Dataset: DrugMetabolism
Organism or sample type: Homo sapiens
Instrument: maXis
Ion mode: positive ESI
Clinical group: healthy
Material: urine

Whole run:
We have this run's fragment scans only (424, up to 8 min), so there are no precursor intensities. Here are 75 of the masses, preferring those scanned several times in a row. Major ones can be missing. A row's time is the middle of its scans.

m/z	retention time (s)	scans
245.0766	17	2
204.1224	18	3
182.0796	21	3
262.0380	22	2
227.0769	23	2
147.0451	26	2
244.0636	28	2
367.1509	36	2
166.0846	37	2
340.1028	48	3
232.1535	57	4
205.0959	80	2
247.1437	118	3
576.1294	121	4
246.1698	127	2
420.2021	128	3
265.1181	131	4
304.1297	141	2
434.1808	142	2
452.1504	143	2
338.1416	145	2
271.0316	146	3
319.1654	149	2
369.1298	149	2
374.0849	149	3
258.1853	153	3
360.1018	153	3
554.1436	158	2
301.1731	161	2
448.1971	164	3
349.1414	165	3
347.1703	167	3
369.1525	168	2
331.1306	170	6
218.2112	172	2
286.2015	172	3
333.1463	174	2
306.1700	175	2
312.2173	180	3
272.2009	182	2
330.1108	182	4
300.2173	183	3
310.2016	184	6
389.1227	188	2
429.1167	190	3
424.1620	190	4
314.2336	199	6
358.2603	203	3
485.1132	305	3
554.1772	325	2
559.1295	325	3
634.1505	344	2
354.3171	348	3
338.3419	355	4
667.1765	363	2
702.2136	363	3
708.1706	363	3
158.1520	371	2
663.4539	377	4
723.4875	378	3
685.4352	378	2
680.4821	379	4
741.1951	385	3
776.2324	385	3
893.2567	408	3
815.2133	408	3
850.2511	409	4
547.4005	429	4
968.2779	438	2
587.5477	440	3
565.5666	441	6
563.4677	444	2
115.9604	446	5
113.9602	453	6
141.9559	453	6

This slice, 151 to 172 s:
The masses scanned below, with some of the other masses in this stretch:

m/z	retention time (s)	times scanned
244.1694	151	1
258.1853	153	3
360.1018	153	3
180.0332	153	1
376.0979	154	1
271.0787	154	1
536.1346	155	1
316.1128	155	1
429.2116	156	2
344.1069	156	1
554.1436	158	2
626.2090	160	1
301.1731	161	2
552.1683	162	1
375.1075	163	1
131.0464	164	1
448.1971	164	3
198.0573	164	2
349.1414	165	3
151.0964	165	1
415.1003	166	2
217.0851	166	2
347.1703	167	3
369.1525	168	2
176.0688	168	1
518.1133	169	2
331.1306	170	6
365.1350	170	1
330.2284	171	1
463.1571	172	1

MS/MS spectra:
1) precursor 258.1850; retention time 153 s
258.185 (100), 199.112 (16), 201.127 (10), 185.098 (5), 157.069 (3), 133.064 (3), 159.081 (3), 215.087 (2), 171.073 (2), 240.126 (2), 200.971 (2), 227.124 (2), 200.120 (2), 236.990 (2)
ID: The ion is C17H24NO+. This scan alone may not settle the call.
Peak formulas, by exact mass:
258.185 C17H24NO+ precursor
201.127 C14H17O+ loss of C3H7N
199.112 C14H15O+ loss of C3H9N
159.081 C11H11O+ loss of C6H13N
133.064 C9H9O+

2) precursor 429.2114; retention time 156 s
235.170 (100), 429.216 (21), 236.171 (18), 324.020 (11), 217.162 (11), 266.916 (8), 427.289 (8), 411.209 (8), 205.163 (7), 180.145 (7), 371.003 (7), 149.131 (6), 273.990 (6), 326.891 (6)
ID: Best ion formula, uncertain: C21H33O9+.
Peak formulas, by exact mass:
235.170 C15H23O2+
149.131 C11H17+

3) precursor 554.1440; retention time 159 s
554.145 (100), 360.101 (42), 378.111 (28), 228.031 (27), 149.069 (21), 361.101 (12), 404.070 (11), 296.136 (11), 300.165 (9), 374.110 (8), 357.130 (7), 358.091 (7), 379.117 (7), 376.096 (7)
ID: Best ion formula, uncertain: C23H28N3O11S+.
Peak formulas, by exact mass:
554.145 C23H28N3O11S+ precursor
378.111 C17H20N3O5S+
296.136 C17H18N3O2+
228.031 C9H10NO4S+
149.069 C8H9N2O+

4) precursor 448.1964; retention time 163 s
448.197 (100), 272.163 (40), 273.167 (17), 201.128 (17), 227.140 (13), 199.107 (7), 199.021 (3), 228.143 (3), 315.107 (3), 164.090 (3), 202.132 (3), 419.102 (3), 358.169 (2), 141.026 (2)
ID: C23H30NO8+; most likely C23H29NO8 as [M+H]+. No structure assigned. This scan alone may not settle the call.
Peak formulas, by exact mass:
448.197 C23H30NO8+ precursor
315.107 C14H19O8+
272.163 C17H22NO2+
227.140 C16H19O+
201.128 C14H17O+
199.021 C8H7O6+
164.090 C6H14NO4+

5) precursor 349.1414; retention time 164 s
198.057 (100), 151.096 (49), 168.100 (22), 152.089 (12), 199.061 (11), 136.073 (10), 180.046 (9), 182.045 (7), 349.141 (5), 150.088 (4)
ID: Best ion formula, uncertain: C20H22NaO4+. This ion alone may not settle the call. Much of the strong signal is not assigned to this ion.

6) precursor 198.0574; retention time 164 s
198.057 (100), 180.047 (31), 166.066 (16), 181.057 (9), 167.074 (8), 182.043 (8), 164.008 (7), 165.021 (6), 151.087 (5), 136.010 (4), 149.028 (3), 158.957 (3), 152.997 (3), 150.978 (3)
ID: The ion is C9H12NO2S+. This scan alone may not settle the call.

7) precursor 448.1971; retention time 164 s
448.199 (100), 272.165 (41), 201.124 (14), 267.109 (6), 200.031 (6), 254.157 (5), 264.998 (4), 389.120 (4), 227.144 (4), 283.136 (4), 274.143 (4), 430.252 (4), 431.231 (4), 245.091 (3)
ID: C23H30NO8+; most likely C23H29NO8 as [M+H]+. No structure assigned. This scan alone may not settle the call.
Peak formulas, by exact mass:
448.199 C23H30NO8+ precursor
389.120 C20H21O8+ loss of C3H9N
283.136 C11H23O8+
274.143 C16H20NO3+
272.165 C17H22NO2+
227.144 C16H19O+

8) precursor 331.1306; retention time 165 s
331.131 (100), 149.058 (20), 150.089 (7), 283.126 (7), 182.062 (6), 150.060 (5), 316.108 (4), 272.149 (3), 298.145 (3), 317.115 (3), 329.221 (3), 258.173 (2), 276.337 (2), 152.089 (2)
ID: Best ion formula, uncertain: C17H20N3O2S+. The selected precursor is its M+1 isotope peak.

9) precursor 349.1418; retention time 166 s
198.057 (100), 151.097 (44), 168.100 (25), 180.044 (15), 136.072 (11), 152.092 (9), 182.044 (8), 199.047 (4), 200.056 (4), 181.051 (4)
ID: Best ion formula, uncertain: C20H22NaO4+. This ion alone may not settle the call. Much of the strong signal is not assigned to this ion.

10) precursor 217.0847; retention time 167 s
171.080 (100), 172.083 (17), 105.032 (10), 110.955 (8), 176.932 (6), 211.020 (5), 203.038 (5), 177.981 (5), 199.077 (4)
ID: C13H13O3+; most likely C13H12O3 as [M+H]+. No structure assigned. This scan alone may not settle the call.
Peak formulas, by exact mass:
171.080 C12H11O+ loss of CH2O2
105.032 C7H5O+
Chance of each structure for C13H12O3 [M+H]+:
2-(naphthalen-2-yloxy)propanoic acid, CC(Oc1ccc2ccccc2c1)C(=O)O, p=0.28
spiro[cyclopentane-1,4'-isochromene]-1',3'-dione, O=C1OC(=O)C2(CCCC2)c2ccccc21, p=0.03
none of these, p=0.69

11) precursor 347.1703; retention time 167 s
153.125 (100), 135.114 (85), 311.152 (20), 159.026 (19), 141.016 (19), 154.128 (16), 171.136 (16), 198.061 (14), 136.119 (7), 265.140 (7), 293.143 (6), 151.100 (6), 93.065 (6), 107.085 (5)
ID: Best ion formula, uncertain: C16H27O8+. This scan alone may not settle the call.

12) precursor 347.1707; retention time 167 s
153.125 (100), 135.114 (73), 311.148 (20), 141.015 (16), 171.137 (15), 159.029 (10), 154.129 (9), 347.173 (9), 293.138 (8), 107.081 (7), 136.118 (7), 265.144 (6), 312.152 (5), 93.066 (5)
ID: C16H27O8+; most likely C16H26O8 as [M+H]+. No structure assigned. Much of the strong signal is not assigned to this ion.

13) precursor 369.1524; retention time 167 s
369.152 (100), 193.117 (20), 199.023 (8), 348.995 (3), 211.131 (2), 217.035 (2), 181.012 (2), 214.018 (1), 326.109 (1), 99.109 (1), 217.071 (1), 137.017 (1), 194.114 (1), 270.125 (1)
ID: Comes out with scan 12, and together they fit one molecule, C16H26O8, as [M+H]+ there and [M+Na]+ here. The ion is then C16H26NaO8+.
Peak formulas, by exact mass:
369.152 C16H26NaO8+ precursor
217.071 C9H13O6+
217.035 C8H9O7+
199.023 C8H7O6+
193.117 C10H18NaO2+

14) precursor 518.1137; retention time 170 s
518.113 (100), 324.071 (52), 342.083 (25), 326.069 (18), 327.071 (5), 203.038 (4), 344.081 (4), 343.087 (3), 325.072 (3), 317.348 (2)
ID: The ion is C24H22ClFN3O7+.

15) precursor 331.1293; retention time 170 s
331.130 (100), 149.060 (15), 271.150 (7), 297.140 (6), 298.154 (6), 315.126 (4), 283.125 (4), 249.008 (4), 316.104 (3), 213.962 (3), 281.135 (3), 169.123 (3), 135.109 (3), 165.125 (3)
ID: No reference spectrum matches. No confident formula. Mass differences fit H2S to 297.140, CH4S to 283.125.

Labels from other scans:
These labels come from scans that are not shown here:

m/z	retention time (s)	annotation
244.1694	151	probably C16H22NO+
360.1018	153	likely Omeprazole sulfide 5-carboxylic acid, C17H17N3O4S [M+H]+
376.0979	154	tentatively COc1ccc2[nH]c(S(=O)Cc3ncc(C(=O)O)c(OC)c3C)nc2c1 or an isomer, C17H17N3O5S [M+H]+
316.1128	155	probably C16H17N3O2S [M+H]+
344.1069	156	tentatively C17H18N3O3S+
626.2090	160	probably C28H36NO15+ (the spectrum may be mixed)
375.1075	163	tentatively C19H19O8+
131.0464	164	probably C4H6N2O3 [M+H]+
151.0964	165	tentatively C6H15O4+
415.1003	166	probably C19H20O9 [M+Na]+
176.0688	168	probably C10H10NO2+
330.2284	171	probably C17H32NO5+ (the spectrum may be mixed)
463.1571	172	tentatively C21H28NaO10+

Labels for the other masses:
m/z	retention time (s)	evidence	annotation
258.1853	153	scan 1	probably C17H24NO+
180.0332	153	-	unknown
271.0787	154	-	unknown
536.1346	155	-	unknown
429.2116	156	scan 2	tentatively C21H33O9+
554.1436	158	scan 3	tentatively C23H28N3O11S+
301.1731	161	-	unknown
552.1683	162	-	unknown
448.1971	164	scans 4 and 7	probably C23H29NO8 [M+H]+
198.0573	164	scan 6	probably C9H12NO2S+
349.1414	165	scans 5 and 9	tentatively C20H22NaO4+ (the spectrum may be mixed)
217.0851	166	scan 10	probably C13H12O3 [M+H]+
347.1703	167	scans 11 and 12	probably C16H26O8 [M+H]+ (the spectrum may be mixed)
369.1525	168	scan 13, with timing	probably [M+Na]+ of the molecule that gives 347.1703 (C16H26O8)
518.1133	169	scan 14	probably C24H22ClFN3O7+
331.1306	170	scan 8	perhaps an isotope peak of C17H20N3O2S+
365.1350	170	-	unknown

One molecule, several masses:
- At 167 s, 2 masses probably come from one molecule, C16H26O8: 347.1703 [M+H]+ and 369.1525 [M+Na]+.